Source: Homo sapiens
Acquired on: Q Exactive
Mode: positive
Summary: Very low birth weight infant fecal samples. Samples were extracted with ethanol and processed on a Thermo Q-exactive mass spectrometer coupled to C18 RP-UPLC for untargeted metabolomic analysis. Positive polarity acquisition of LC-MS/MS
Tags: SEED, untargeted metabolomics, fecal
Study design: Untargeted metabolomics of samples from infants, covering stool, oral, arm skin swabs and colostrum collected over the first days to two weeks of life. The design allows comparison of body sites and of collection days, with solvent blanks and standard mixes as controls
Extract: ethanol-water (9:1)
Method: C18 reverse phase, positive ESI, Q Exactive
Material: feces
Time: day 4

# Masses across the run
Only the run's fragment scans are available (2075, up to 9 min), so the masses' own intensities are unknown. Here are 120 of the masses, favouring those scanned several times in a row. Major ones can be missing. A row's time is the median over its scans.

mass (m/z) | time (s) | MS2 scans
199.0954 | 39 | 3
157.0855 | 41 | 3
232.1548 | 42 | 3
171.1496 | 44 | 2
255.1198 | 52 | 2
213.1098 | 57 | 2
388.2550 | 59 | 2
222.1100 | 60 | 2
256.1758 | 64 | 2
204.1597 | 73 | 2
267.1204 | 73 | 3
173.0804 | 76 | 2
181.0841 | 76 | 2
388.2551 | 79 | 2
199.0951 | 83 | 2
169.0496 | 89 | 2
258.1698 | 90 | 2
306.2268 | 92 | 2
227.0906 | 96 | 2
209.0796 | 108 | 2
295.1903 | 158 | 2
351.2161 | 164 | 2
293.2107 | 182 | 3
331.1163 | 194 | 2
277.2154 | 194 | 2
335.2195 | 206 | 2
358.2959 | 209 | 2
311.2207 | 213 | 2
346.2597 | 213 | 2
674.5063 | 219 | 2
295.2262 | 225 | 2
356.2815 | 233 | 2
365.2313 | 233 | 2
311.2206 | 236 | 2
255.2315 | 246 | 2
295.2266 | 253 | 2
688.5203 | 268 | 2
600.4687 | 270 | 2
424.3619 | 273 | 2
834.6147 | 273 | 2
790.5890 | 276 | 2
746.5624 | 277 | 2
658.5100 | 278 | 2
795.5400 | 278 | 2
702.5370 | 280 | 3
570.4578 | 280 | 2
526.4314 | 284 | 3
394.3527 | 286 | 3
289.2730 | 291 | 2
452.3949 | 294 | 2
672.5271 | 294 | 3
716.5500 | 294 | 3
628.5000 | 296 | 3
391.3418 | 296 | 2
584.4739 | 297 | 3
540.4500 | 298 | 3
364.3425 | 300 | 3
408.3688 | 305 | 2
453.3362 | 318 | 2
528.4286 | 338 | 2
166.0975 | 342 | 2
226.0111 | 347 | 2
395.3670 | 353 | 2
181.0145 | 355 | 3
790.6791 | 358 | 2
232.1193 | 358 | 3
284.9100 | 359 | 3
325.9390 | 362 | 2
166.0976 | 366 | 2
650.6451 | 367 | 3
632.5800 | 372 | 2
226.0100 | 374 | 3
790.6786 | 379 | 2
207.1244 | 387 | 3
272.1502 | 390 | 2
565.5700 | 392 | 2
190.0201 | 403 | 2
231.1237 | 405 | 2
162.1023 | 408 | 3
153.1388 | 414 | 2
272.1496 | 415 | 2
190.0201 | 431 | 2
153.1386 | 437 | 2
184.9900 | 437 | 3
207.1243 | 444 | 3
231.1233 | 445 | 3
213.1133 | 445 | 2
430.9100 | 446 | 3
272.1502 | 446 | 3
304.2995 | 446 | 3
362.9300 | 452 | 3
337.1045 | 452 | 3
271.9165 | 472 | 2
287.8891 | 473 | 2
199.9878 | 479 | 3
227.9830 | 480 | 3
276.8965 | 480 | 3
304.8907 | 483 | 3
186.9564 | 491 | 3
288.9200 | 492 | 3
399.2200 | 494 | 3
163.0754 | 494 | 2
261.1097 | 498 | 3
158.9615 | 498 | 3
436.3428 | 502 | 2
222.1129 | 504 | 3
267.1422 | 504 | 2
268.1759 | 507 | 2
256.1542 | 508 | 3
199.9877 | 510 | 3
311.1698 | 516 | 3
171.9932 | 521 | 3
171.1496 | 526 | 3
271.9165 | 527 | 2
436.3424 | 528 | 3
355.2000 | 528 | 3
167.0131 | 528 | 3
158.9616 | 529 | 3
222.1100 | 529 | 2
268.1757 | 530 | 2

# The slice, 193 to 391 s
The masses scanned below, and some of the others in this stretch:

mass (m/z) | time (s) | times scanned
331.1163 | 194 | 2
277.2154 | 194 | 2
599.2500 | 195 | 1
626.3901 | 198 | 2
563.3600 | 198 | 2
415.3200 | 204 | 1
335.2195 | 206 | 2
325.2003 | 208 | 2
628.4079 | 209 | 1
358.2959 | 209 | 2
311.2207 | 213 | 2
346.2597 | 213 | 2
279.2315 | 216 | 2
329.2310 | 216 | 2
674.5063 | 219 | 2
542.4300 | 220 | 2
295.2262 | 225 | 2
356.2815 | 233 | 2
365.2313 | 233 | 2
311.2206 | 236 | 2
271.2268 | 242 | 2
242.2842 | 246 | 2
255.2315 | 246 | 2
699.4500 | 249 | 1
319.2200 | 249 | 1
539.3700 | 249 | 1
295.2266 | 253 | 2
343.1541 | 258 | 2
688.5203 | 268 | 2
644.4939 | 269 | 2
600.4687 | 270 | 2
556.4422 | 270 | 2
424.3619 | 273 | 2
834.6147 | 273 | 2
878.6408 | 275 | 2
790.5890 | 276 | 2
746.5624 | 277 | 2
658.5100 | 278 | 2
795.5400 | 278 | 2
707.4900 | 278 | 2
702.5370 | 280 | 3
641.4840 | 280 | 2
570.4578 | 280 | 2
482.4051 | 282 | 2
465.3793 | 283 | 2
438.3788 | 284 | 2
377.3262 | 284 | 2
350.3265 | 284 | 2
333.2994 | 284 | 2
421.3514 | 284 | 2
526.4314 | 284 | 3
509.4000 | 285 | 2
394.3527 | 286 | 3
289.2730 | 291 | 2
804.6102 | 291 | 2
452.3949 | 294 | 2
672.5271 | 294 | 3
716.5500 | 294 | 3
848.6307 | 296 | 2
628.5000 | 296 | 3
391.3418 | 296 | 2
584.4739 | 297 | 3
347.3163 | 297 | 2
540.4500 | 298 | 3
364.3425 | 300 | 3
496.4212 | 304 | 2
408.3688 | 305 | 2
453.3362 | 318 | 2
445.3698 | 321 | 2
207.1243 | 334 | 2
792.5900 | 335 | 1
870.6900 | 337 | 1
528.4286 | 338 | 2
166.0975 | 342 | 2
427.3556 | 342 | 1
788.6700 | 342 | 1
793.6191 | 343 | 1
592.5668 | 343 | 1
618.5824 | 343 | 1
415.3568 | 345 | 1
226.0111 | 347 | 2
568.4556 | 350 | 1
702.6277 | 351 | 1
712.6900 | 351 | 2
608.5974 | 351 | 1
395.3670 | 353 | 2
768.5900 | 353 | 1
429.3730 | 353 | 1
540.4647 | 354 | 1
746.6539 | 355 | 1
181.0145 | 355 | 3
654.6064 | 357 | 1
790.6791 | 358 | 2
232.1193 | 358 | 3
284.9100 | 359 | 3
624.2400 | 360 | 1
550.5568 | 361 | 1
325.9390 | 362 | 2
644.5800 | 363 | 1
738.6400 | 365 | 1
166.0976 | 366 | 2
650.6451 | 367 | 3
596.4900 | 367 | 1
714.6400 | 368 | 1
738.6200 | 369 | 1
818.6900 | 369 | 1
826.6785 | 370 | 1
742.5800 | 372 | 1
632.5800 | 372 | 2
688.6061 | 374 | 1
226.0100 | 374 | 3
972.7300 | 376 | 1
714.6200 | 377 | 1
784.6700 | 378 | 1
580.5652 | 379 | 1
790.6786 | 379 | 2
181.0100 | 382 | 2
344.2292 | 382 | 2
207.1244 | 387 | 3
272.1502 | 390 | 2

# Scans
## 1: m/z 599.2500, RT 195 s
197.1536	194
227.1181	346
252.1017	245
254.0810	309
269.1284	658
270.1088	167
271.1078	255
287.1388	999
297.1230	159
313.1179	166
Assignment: C33H35N4O7+; most likely C33H34N4O7 as [M+H]+. No structure assigned. Class: Tetrapyrroles and derivatives.
Peak formulas, by exact mass:
197.1536 C12H21O2+
227.1181 C14H15N2O+
252.1017 C16H14NO2+
254.0810 C15H12NO3+
269.1284 C16H17N2O2+
270.1088 C11H16N3O5+
271.1078 C15H15N2O3+
287.1388 C16H19N2O3+
297.1230 C17H17N2O3+
313.1179 C17H17N2O4+
Candidates for C33H34N4O7 [M+H]+, with the chance of each:
C=CC1=C(C)C(=Cc2[nH]c(C(=O)c3[nH]c(C=C4NC(=O)C(C)=C4C=C)c(C)c3CCC(=O)O)c(CCC(=O)O)c2C)NC1=O (0.45)
none of these (0.55)

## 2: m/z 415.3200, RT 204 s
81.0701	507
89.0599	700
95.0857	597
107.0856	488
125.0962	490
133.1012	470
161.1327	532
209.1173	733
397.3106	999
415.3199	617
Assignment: The ion is C27H43O3+. Class: Steroids and steroid derivatives.
Peak formulas, by exact mass:
81.0701 C6H9+
95.0857 C7H11+
107.0856 C8H11+
125.0962 C8H13O+
133.1012 C10H13+
161.1327 C12H17+
209.1173 C12H17O3+
397.3106 C27H41O2+ loss of H2O
415.3199 C27H43O3+ (precursor)

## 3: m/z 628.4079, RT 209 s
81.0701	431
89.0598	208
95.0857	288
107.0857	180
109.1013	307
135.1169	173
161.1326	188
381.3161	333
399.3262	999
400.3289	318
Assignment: C33H58NO10+; most likely C33H54O10 as [M+NH4]+. No structure assigned. Class: Steroids and steroid derivatives.
Peak formulas, by exact mass:
81.0701 C6H9+
89.0598 C4H9O2+
95.0857 C7H11+
107.0857 C8H11+
109.1013 C8H13+
135.1169 C10H15+
161.1326 C12H17+
399.3262 C27H43O2+

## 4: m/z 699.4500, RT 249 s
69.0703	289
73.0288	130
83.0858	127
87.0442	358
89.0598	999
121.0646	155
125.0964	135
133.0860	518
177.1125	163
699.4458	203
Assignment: Fragments with one fitting formula: 89.0598 C4H9O2+, 87.0442 C4H7O2+, 83.0858 C6H11+, 73.0288 C3H5O2+, 69.0703 C5H9+. Commonly read as 89.0598 (polyethylene glycol unit), though other structures fit. Formula: undetermined. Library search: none.

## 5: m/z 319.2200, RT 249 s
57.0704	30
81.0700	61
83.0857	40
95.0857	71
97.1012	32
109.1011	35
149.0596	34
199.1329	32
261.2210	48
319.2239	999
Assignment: Fragments with one fitting formula: 109.1011 C8H13+, 97.1012 C7H13+, 95.0857 C7H11+, 83.0857 C6H11+, 81.0700 C6H9+, 57.0704 C4H9+. Formula: undetermined. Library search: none.

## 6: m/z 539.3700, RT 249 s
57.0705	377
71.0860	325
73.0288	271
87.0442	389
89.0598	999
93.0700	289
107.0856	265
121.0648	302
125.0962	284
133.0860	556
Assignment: Fragments with one fitting formula: 107.0856 C8H11+, 93.0700 C7H9+, 89.0598 C4H9O2+, 87.0442 C4H7O2+, 73.0288 C3H5O2+, 71.0860 C5H11+, 57.0705 C4H9+. Commonly read as 89.0598 (polyethylene glycol unit), though other structures fit. Formula candidates: C29H51N2O7+ 0.25. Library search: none.

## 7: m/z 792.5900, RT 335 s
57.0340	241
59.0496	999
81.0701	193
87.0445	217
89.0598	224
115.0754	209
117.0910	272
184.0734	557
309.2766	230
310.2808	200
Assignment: Level 3: PC O-38:6 | C46H82NO7P | [M+H]+.
Peak formulas, by exact mass:
57.0340 C3H5O+
59.0496 C3H7O+
81.0701 C6H9+
87.0445 C4H7O2+
115.0754 C6H11O2+
117.0910 C6H13O2+
184.0734 C5H15NO4P+

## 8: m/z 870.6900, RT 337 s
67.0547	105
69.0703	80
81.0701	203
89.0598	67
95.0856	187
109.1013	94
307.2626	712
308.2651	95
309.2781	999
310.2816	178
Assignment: Fragments with one fitting formula: 109.1013 C8H13+, 95.0856 C7H11+, 89.0598 C4H9O2+, 81.0701 C6H9+, 69.0703 C5H9+, 67.0547 C5H7+. Formula: undetermined. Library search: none.

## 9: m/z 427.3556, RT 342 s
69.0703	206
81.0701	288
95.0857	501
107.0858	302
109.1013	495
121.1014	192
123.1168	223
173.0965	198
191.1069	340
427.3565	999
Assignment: The ion is C29H47O2+. Class: Steroids and steroid derivatives.
Peak formulas, by exact mass:
69.0703 C5H9+
81.0701 C6H9+
95.0857 C7H11+
107.0858 C8H11+
109.1013 C8H13+
121.1014 C9H13+
123.1168 C9H15+
173.0965 C12H13O+
191.1069 C12H15O2+
427.3565 C29H47O2+ (precursor)
Candidates for C29H46O2 [M+H]+, with the chance of each:
CCC(CCC(C)C1CCC2(C)C1CCC1C2CC(=O)C2=CC(=O)CCC21C)C(C)C (0.07)
CCC(CCC(C)C1CCC2C3=CC(=O)C4CC(=O)CCC4(C)C3CCC21C)C(C)C (in silico) (0.06)
none of these (0.87)

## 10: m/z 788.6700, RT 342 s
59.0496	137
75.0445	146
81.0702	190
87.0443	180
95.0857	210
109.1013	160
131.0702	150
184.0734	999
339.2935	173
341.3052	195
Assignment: Fragments with one fitting formula: 109.1013 C8H13+, 95.0857 C7H11+, 87.0443 C4H7O2+, 81.0702 C6H9+, 75.0445 C3H7O2+, 59.0496 C3H7O+. Formula: undetermined. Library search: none.

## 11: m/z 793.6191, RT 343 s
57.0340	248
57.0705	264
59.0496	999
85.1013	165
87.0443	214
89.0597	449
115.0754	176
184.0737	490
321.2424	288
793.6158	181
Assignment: Fragments with one fitting formula: 89.0597 C4H9O2+, 87.0443 C4H7O2+, 85.1013 C6H13+, 59.0496 C3H7O+, 57.0705 C4H9+, 57.0340 C3H5O+. Commonly read as 89.0597 (polyethylene glycol unit), though other structures fit. Formula: undetermined. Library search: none.

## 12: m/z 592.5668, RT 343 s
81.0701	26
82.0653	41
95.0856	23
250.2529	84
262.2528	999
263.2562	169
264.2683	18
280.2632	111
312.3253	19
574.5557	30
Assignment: C38H74NO3+; most likely C38H73NO3 as [M+H]+. No structure assigned. Class: Fatty Acyls.
Peak formulas, by exact mass:
82.0653 C5H8N+
250.2529 C17H32N+
262.2528 C18H32N+
280.2632 C18H34NO+

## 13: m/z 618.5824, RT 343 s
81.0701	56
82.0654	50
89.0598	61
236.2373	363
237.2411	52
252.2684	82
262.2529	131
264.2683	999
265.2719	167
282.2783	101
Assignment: Cer 40:3;O2, C40H75NO3, [M+H]+; ceramide by its class-specific fragments.
Peak formulas, by exact mass:
81.0701 C6H9+
82.0654 C5H8N+
236.2373 C16H30N+
252.2684 C17H34N+
262.2529 C18H32N+
264.2683 C18H34N+
282.2783 C18H36NO+

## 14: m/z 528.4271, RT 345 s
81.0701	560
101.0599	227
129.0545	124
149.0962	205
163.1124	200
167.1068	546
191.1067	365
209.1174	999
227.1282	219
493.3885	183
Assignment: C30H58NO6+; most likely C30H54O6 as [M+NH4]+. No structure assigned.
Peak formulas, by exact mass:
81.0701 C6H9+
101.0599 C5H9O2+
129.0545 C6H9O3+
149.0962 C10H13O+
163.1124 C11H15O+
167.1068 C10H15O2+
191.1067 C12H15O2+
209.1174 C12H17O3+
227.1282 C12H19O4+
493.3885 C30H53O5+ loss of H2O + NH3

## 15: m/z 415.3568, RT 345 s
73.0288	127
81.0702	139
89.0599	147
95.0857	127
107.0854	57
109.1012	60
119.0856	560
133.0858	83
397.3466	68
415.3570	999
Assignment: C28H47O2+; most likely C28H46O2 as [M+H]+. No structure assigned.
Peak formulas, by exact mass:
73.0288 C3H5O2+
81.0702 C6H9+
95.0857 C7H11+
107.0854 C8H11+
109.1012 C8H13+
119.0856 C9H11+
397.3466 C28H45O+ loss of H2O
415.3570 C28H47O2+ (precursor)
Candidates for C28H46O2 [M+H]+, with the chance of each:
7-Ketocampesterol, CC(C)C(C)CCC(C)C1CCC2C3C(=O)C=C4CC(O)CCC4(C)C3CCC12C (0.04)
CCC(CCCC1CCC2C3C(=O)C=C4CC(O)CCC4(C)C3CCC12C)C(C)C (0.04)
CC(C)C(C)CCC(C)C1CCC2C3C(C=O)=C4CC(O)CCC4(C)C3CCC12C (0.04)
none of these (0.88)

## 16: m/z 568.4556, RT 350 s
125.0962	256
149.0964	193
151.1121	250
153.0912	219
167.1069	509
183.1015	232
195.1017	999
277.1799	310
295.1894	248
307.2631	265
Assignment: C33H62NO6+; most likely C33H58O6 as [M+NH4]+. No structure assigned.
Peak formulas, by exact mass:
125.0962 C8H13O+
149.0964 C10H13O+
151.1121 C10H15O+
153.0912 C9H13O2+
167.1069 C10H15O2+
183.1015 C10H15O3+
195.1017 C11H15O3+
277.1799 C17H25O3+
295.1894 C17H27O4+
307.2631 C20H35O2+

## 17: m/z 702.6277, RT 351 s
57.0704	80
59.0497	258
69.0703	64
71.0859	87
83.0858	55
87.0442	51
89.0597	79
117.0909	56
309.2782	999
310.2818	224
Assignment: Fragments with one fitting formula: 89.0597 C4H9O2+, 87.0442 C4H7O2+, 83.0858 C6H11+, 71.0859 C5H11+, 69.0703 C5H9+, 59.0497 C3H7O+, 57.0704 C4H9+. Formula candidates: C41H84NO7+ 0.29. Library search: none.

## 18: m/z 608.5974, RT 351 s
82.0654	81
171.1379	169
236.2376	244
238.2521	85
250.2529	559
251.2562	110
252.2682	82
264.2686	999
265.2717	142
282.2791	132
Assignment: Lipid: Cer 39:1;O2 (C39H77NO3, [M+H]+).
Peak formulas, by exact mass:
82.0654 C5H8N+
171.1379 C10H19O2+
236.2376 C16H30N+
238.2521 C16H32N+
250.2529 C17H32N+
252.2682 C17H34N+
264.2686 C18H34N+
282.2791 C18H36NO+

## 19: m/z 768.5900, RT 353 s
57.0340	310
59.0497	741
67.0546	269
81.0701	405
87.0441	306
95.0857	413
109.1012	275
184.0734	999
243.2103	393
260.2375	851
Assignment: [M+H]+ of PC O-36:4, C44H82NO7P (rule-based lipid annotation).
Peak formulas, by exact mass:
57.0340 C3H5O+
59.0497 C3H7O+
67.0546 C5H7+
81.0701 C6H9+
87.0441 C4H7O2+
95.0857 C7H11+
109.1012 C8H13+
184.0734 C5H15NO4P+
243.2103 C18H27+
260.2375 C18H30N+

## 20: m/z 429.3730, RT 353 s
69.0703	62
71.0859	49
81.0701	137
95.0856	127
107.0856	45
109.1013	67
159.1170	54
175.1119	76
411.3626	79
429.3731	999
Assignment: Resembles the [M+H-H2O]+ spectrum of cholestan-6-oxo-3,5-diol (LMST01010126) (CC(C)CCCC(C)C1CCC2C3CC(=O)C4(O)CC(O)CCC4(C)C3CCC12C, m/z 401.3414); the precursor differs by +C2H4. (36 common, 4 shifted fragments) That gives C29H49O2+.
Peak formulas, by exact mass:
69.0703 C5H9+
71.0859 C5H11+
81.0701 C6H9+
95.0856 C7H11+
107.0856 C8H11+
109.1013 C8H13+
159.1170 C12H15+
175.1119 C12H15O+
411.3626 C29H47O+ loss of H2O
429.3731 C29H49O2+ (precursor)

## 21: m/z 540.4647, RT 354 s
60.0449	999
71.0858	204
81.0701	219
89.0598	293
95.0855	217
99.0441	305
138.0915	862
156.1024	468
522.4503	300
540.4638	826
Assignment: Ion formula probably C32H62NO5+. Another ion of the same compound would help confirm this.
Peak formulas, by exact mass:
71.0858 C5H11+
81.0701 C6H9+
95.0855 C7H11+
99.0441 C5H7O2+
156.1024 C8H14NO2+
522.4503 C32H60NO4+ loss of H2O
540.4638 C32H62NO5+ (precursor)

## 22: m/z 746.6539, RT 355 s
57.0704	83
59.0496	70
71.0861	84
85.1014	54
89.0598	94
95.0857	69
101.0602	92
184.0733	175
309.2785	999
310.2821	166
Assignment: Fragments with one fitting formula: 101.0602 C5H9O2+, 95.0857 C7H11+, 89.0598 C4H9O2+, 85.1014 C6H13+, 71.0861 C5H11+, 59.0496 C3H7O+, 57.0704 C4H9+. Formula candidates: C43H88NO8+ 0.34. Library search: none.

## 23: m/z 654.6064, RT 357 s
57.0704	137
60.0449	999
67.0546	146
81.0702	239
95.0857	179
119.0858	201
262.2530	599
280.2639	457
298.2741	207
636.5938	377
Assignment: C40H80NO5+; most likely C40H79NO5 as [M+H]+. No structure assigned.
Peak formulas, by exact mass:
57.0704 C4H9+
60.0449 C2H6NO+
67.0546 C5H7+
81.0702 C6H9+
95.0857 C7H11+
119.0858 C9H11+
262.2530 C18H32N+
280.2639 C18H34NO+
298.2741 C18H36NO2+
636.5938 C40H78NO4+ loss of H2O

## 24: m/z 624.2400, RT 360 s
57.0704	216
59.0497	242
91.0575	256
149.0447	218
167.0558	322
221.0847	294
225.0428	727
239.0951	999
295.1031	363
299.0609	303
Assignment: Reads as siloxane background ion.

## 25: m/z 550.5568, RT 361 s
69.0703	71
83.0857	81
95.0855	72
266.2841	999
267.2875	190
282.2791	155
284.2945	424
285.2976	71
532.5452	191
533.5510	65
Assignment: The ion is C36H72NO2+.
Peak formulas, by exact mass:
69.0703 C5H9+
83.0857 C6H11+
95.0855 C7H11+
266.2841 C18H36N+
282.2791 C18H36NO+
284.2945 C18H38NO+
532.5452 C36H70NO+ loss of H2O

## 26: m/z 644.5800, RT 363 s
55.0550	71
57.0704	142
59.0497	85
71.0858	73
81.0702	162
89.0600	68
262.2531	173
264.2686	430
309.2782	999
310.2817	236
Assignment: Fragments with one fitting formula: 89.0600 C4H9O2+, 81.0702 C6H9+, 71.0858 C5H11+, 59.0497 C3H7O+, 57.0704 C4H9+, 55.0550 C4H7+. Formula candidates: C38H78NO6+ 0.40. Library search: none.

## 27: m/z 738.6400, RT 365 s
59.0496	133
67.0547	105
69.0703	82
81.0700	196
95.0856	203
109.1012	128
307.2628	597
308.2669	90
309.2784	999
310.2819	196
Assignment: Fragments with one fitting formula: 109.1012 C8H13+, 95.0856 C7H11+, 81.0700 C6H9+, 69.0703 C5H9+, 67.0547 C5H7+, 59.0496 C3H7O+. Formula candidates: C48H84NO4+ 0.46. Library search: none.

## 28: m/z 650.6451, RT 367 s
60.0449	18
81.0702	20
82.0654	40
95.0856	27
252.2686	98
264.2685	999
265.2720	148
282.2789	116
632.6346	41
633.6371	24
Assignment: The fragments point to ceramide: Cer 18:1;O2/24:0, C42H83NO3, [M+H]+.
Peak formulas, by exact mass:
82.0654 C5H8N+
252.2686 C17H34N+
264.2685 C18H34N+
282.2789 C18H36NO+
632.6346 C42H82NO2+ loss of H2O

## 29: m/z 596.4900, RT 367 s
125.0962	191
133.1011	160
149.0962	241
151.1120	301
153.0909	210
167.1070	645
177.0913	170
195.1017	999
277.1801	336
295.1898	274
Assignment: C35H66NO6+; most likely C35H62O6 as [M+NH4]+. No structure assigned.
Peak formulas, by exact mass:
125.0962 C8H13O+
133.1011 C10H13+
149.0962 C10H13O+
151.1120 C10H15O+
153.0909 C9H13O2+
167.1070 C10H15O2+
177.0913 C11H13O2+
195.1017 C11H15O3+
277.1801 C17H25O3+
295.1898 C17H27O4+

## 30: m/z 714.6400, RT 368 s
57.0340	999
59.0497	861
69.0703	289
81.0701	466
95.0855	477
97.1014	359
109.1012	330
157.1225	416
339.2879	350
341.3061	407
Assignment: Formula candidates: C46H84NO4+ 0.68. If C46H84NO4+: peaks explained: 341.3061 C21H41O3+, 339.2879 C21H39O3+, 157.1225 C9H17O2+, 109.1012 C8H13+, 97.1014 C7H13+, 95.0855 C7H11+, 81.0701 C6H9+, 69.0703 C5H9+, 59.0497 C3H7O+, 57.0340 C3H5O+. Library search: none.

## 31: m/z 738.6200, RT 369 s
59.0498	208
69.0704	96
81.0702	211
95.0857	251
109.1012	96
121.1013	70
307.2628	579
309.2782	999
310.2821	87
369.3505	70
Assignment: Fragments with one fitting formula: 121.1013 C9H13+, 109.1012 C8H13+, 95.0857 C7H11+, 81.0702 C6H9+, 69.0704 C5H9+, 59.0498 C3H7O+. Formula candidates: C51H80NO2+ 0.23. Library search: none.

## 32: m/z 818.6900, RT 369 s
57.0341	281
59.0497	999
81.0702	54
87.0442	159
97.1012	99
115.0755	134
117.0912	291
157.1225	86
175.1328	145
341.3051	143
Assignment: Fragments with one fitting formula: 97.1012 C7H13+, 87.0442 C4H7O2+, 81.0702 C6H9+, 59.0497 C3H7O+, 57.0341 C3H5O+. Formula: undetermined. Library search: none.

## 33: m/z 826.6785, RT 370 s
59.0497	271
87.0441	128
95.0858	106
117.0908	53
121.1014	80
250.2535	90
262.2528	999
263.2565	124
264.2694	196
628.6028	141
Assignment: C48H92NO9+; most likely C48H91NO9 as [M+H]+. No structure assigned.
Peak formulas, by exact mass:
59.0497 C3H7O+
87.0441 C4H7O2+
95.0858 C7H11+
117.0908 C6H13O2+
121.1014 C9H13+
250.2535 C17H32N+
262.2528 C18H32N+
264.2694 C18H34N+
628.6028 C42H78NO2+ loss of C6H14O7

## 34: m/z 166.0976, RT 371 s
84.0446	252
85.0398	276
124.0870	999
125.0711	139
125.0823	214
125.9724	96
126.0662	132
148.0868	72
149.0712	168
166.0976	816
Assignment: The ion is C8H12N3O+.
Peak formulas, by exact mass:
84.0446 C4H6NO+ loss of C4H6N2
85.0398 C3H5N2O+ loss of C5H7N
124.0870 C6H10N3+ loss of C2H2O
125.0711 C6H9N2O+ loss of C2H3N
126.0662 C5H8N3O+ loss of C3H4
148.0868 C8H10N3+ loss of H2O
149.0712 C8H9N2O+ loss of NH3
166.0976 C8H12N3O+ (precursor)

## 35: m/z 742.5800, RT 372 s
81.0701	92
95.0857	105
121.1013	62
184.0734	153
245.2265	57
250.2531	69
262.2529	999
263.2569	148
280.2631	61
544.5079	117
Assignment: Lipid HexCer 36:2;O3 (C42H79NO9, [M+H]+); chains and positions are not fixed.
Peak formulas, by exact mass:
81.0701 C6H9+
95.0857 C7H11+
121.1013 C9H13+
245.2265 C18H29+
250.2531 C17H32N+
262.2529 C18H32N+
280.2631 C18H34NO+
544.5079 C36H66NO2+ loss of C6H14O7

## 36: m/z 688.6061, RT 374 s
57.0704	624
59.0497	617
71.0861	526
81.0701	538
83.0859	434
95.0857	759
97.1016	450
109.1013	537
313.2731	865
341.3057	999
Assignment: C40H82NO7+; most likely C40H78O7 as [M+NH4]+. No structure assigned. This scan alone may not settle the call.
Peak formulas, by exact mass:
57.0704 C4H9+
59.0497 C3H7O+
71.0861 C5H11+
81.0701 C6H9+
83.0859 C6H11+
95.0857 C7H11+
97.1016 C7H13+
109.1013 C8H13+
313.2731 C19H37O3+
341.3057 C21H41O3+
Candidates for C40H78O7 [M+NH4]+, with the chance of each:
CCCCCCCCCCCCCCCCCC(=O)OCC(O)COCC(O)COC(=O)CCCCCCCCCCCCCCC (in silico) (0.06)
CCCCCCCCCCCCCCCCCC(=O)OCC(CO)OC(CO)COC(=O)CCCCCCCCCCCCCCC (0.04)
CC(C)CCCCCCCCCCCCCCC(=O)OCC(O)COCC(O)COC(=O)CCCCCCCCCCCCC(C)C (in silico) (0.03)
none of these (0.87)

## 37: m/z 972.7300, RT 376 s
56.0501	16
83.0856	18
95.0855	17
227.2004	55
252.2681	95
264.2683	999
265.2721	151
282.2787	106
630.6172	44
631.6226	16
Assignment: C54H102NO13+; most likely C54H101NO13 as [M+H]+. No structure assigned.
Peak formulas, by exact mass:
227.2004 C14H27O2+
252.2681 C17H34N+
264.2683 C18H34N+
282.2787 C18H36NO+
630.6172 C42H80NO2+

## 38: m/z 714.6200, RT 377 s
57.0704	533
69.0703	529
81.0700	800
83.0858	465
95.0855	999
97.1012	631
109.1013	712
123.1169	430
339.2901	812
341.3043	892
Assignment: [M+NH4]+ of C42H80O7; a weak lead is CCCCCCCCC=CCCCCCCCC(=O)OCC(COC(=O)CCCCCCCCCCCCCCCCC)OCC(O)CO or something close to it.
Peak formulas, by exact mass:
57.0704 C4H9+
69.0703 C5H9+
81.0700 C6H9+
83.0858 C6H11+
95.0855 C7H11+
97.1012 C7H13+
109.1013 C8H13+
123.1169 C9H15+
339.2901 C21H39O3+
341.3043 C21H41O3+

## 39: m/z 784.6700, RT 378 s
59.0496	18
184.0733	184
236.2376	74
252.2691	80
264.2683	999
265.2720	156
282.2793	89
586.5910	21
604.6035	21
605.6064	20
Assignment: Fragments are those of a hexosylceramide. Mass fits HexCer 18:1;O2/22:0, C46H89NO8, as [M+H]+.
Peak formulas, by exact mass:
236.2376 C16H30N+
252.2691 C17H34N+
264.2683 C18H34N+
282.2793 C18H36NO+

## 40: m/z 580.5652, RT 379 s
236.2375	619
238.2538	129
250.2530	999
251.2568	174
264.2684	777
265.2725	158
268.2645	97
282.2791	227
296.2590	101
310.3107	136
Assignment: Cer 37:1;O2, C37H73NO3, [M+H]+; ceramide by its class-specific fragments.
Peak formulas, by exact mass:
236.2375 C16H30N+
238.2538 C16H32N+
250.2530 C17H32N+
264.2684 C18H34N+
268.2645 C17H34NO+
282.2791 C18H36NO+
296.2590 C18H34NO2+
310.3107 C20H40NO+

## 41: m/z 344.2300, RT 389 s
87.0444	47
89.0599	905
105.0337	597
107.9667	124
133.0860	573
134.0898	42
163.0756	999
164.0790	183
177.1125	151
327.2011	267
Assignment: Likely heptaethylene glycol, OCCOCCOCCOCCOCCOCCOCCO (C14H30O8, [M+NH4]+).
Peak formulas, by exact mass:
87.0444 C4H7O2+
89.0599 C4H9O2+ from *CCOCCO
105.0337 C7H5O+
133.0860 C6H13O3+ from *CCOCCOCCO
163.0756 C10H11O2+
177.1125 C8H17O4+ from *CCOCCOCCOCCO
327.2011 C14H31O8+ loss of NH3
Candidates for C14H30O8 [M+NH4]+, with the chance of each:
heptaethylene glycol, OCCOCCOCCOCCOCCOCCOCCO (0.89)
none of these (0.11)

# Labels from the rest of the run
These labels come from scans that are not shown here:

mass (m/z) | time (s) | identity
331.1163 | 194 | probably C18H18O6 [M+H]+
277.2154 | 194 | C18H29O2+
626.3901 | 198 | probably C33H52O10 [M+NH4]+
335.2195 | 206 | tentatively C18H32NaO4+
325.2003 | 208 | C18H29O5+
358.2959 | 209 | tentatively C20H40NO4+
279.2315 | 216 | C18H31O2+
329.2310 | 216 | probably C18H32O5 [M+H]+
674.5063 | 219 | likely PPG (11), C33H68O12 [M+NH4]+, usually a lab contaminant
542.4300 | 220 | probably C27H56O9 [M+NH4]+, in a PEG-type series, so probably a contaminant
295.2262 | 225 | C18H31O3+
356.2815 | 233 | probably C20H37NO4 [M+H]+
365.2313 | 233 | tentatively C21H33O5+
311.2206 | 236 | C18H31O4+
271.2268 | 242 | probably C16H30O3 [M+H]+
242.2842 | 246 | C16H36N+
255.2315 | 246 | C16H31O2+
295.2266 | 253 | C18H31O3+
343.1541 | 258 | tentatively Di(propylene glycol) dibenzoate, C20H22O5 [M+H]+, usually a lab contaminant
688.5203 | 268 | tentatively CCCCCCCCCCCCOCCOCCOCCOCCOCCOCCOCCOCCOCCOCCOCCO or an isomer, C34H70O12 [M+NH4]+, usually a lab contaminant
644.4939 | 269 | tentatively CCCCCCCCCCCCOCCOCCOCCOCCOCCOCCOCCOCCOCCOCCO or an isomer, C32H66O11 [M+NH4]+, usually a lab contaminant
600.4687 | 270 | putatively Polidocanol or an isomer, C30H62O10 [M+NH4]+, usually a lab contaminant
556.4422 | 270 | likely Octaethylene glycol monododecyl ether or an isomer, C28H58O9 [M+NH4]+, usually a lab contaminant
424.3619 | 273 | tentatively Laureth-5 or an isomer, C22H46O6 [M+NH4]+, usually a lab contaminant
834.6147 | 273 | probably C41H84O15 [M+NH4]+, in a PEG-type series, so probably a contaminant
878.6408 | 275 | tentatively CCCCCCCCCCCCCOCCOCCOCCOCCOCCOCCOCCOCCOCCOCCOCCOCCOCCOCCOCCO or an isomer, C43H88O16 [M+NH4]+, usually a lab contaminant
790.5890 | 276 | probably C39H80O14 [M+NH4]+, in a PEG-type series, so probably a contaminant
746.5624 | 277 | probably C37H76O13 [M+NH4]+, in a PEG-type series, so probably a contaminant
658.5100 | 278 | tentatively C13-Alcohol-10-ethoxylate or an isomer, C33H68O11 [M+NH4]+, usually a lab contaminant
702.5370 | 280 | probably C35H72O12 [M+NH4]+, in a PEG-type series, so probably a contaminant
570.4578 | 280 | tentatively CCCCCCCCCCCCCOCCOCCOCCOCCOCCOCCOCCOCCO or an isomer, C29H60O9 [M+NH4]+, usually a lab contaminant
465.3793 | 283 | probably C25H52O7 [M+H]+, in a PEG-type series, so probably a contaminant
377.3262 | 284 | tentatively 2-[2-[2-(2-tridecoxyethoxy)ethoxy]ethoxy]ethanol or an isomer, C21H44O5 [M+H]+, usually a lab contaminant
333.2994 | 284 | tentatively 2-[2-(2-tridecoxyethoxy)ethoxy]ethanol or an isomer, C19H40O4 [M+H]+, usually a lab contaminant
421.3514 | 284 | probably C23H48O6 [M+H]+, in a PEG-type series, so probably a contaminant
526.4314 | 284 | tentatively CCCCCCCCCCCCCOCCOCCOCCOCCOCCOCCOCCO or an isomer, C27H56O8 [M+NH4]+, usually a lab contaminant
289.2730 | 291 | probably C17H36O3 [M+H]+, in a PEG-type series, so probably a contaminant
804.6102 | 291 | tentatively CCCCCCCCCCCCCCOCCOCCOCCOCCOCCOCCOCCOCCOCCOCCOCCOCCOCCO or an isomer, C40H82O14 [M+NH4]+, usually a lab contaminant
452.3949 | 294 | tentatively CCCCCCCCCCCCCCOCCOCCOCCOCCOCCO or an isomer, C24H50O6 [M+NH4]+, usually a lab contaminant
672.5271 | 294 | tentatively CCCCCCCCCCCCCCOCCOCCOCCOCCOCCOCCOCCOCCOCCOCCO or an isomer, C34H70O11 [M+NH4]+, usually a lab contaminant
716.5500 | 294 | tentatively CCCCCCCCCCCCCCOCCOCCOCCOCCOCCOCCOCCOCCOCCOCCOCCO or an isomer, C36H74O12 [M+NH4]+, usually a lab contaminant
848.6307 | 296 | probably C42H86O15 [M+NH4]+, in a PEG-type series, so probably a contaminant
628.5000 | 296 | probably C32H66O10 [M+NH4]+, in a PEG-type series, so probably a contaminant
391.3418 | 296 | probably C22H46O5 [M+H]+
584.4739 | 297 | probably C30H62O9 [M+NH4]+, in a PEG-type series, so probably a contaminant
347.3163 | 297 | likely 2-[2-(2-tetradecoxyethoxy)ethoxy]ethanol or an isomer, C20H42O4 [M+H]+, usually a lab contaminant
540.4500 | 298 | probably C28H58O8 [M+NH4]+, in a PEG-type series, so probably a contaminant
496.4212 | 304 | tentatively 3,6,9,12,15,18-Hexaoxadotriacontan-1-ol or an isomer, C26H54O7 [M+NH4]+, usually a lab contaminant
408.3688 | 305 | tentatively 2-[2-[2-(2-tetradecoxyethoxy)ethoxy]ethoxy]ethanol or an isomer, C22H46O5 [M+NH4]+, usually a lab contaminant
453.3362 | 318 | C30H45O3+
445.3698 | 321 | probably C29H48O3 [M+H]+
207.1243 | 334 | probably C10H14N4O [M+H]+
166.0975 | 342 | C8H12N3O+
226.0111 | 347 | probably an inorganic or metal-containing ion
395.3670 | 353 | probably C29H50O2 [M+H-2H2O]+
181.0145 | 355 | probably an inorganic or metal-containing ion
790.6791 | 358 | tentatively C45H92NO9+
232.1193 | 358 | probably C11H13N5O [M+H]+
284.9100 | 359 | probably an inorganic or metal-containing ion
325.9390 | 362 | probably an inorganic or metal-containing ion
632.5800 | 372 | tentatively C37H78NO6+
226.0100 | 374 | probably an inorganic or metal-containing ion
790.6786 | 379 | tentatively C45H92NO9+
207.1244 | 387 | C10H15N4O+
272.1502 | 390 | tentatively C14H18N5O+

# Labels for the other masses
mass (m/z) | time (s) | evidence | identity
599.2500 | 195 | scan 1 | probably C33H34N4O7 [M+H]+
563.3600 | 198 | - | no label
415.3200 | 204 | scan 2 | C27H43O3+
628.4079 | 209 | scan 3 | probably C33H54O10 [M+NH4]+
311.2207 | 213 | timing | probably [M+H-H2O]+ of the molecule that gives 329.2310 (C18H32O5)
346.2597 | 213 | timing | probably [M+NH4]+ of the molecule that gives 329.2310 (C18H32O5)
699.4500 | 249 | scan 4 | no label
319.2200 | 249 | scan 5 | no label
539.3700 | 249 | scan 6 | no label
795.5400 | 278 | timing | probably [M+Na]+ of the molecule that gives 790.5890 (C39H80O14), in a PEG-type series, so probably a contaminant
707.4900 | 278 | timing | probably [M+Na]+ of the molecule that gives 702.5370 (C35H72O12), in a PEG-type series, so probably a contaminant
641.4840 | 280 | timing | probably [M+H]+ of the molecule that gives 658.5100 (tentatively C13-Alcohol-10-ethoxylate or an isomer), usually a lab contaminant
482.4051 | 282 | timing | probably [M+NH4]+ of the molecule that gives 465.3793 (C25H52O7), in a PEG-type series, so probably a contaminant
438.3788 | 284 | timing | probably [M+NH4]+ of the molecule that gives 421.3514 (C23H48O6), in a PEG-type series, so probably a contaminant
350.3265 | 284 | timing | probably [M+NH4]+ of the molecule that gives 333.2994 (tentatively 2-[2-(2-tridecoxyethoxy)ethoxy]ethanol or an isomer), usually a lab contaminant
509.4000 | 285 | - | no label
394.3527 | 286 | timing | probably [M+NH4]+ of the molecule that gives 377.3262 (C21H44O5), usually a lab contaminant
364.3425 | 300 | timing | probably [M+NH4]+ of the molecule that gives 347.3163 (likely 2-[2-(2-tetradecoxyethoxy)ethoxy]ethanol or an isomer), usually a lab contaminant
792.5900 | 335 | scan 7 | PC O-38:6, C46H82NO7P [M+H]+
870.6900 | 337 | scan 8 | no label
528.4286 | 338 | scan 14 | probably C30H54O6 [M+NH4]+
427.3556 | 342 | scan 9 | C29H47O2+
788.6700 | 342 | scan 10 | no label
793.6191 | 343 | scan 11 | no label
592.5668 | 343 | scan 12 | probably C38H73NO3 [M+H]+
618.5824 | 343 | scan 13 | Cer 40:3;O2, C40H75NO3 [M+H]+
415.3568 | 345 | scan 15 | probably C28H46O2 [M+H]+
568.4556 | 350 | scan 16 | probably C33H58O6 [M+NH4]+
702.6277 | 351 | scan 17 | no label
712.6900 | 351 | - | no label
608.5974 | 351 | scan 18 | Cer 39:1;O2, C39H77NO3 [M+H]+
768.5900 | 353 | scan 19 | PC O-36:4, C44H82NO7P [M+H]+
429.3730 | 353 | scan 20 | C29H49O2+
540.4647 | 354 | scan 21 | tentatively C32H62NO5+
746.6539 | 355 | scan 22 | no label
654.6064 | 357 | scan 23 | probably C40H79NO5 [M+H]+
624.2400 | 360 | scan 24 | probably a siloxane background ion
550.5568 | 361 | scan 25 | C36H72NO2+
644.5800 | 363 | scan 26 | no label
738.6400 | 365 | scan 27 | no label
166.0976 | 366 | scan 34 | C8H12N3O+
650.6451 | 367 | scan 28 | Cer 18:1;O2/24:0, C42H83NO3 [M+H]+
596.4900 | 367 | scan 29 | probably C35H62O6 [M+NH4]+
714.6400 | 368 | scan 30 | no label
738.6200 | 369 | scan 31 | no label
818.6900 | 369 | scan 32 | no label
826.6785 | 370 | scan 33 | probably C48H91NO9 [M+H]+
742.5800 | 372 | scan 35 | HexCer 36:2;O3, C42H79NO9 [M+H]+
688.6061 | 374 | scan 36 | probably C40H78O7 [M+NH4]+
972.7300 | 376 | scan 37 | probably C54H101NO13 [M+H]+
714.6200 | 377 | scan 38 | tentatively CCCCCCCCC=CCCCCCCCC(=O)OCC(COC(=O)CCCCCCCCCCCCCCCCC)OCC(O)CO or an isomer, C42H80O7 [M+NH4]+
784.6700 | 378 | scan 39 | HexCer 18:1;O2/22:0, C46H89NO8 [M+H]+
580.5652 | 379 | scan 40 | Cer 37:1;O2, C37H73NO3 [M+H]+
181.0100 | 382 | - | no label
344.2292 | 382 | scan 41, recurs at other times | likely heptaethylene glycol, C14H30O8 [M+NH4]+, usually a lab contaminant (perhaps background, or a peak's tail)

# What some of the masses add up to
- At 216 s, 3 masses probably come from one molecule, C18H32O5: 329.2310 [M+H]+, 346.2597 [M+NH4]+ and 311.2207 [M+H-H2O]+.
- At 276 s, 2 masses probably come from one molecule, C39H80O14, in a PEG-type series, so probably a contaminant: 790.5890 [M+NH4]+ and 795.5400 [M+Na]+.
- At 278 s, 2 masses probably come from one molecule, tentatively C13-Alcohol-10-ethoxylate or an isomer (C33H68O11), usually a lab contaminant: 658.5100 [M+NH4]+ and 641.4840 [M+H]+.
- At 280 s, 2 masses probably come from one molecule, C35H72O12, in a PEG-type series, so probably a contaminant: 702.5370 [M+NH4]+ and 707.4900 [M+Na]+.
- At 283 s, 2 masses probably come from one molecule, C25H52O7, in a PEG-type series, so probably a contaminant: 465.3793 [M+H]+ and 482.4051 [M+NH4]+.
- At 284 s, 2 masses probably come from one molecule, tentatively 2-[2-[2-(2-tridecoxyethoxy)ethoxy]ethoxy]ethanol or an isomer (C21H44O5), usually a lab contaminant: 377.3262 [M+H]+ and 394.3527 [M+NH4]+.
- At 284 s, 2 masses probably come from one molecule, tentatively 2-[2-(2-tridecoxyethoxy)ethoxy]ethanol or an isomer (C19H40O4), usually a lab contaminant: 333.2994 [M+H]+ and 350.3265 [M+NH4]+.
- At 284 s, 2 masses probably come from one molecule, C23H48O6, in a PEG-type series, so probably a contaminant: 421.3514 [M+H]+ and 438.3788 [M+NH4]+.
- At 297 s, 2 masses probably come from one molecule, likely 2-[2-(2-tetradecoxyethoxy)ethoxy]ethanol or an isomer (C20H42O4), usually a lab contaminant: 347.3163 [M+H]+ and 364.3425 [M+NH4]+.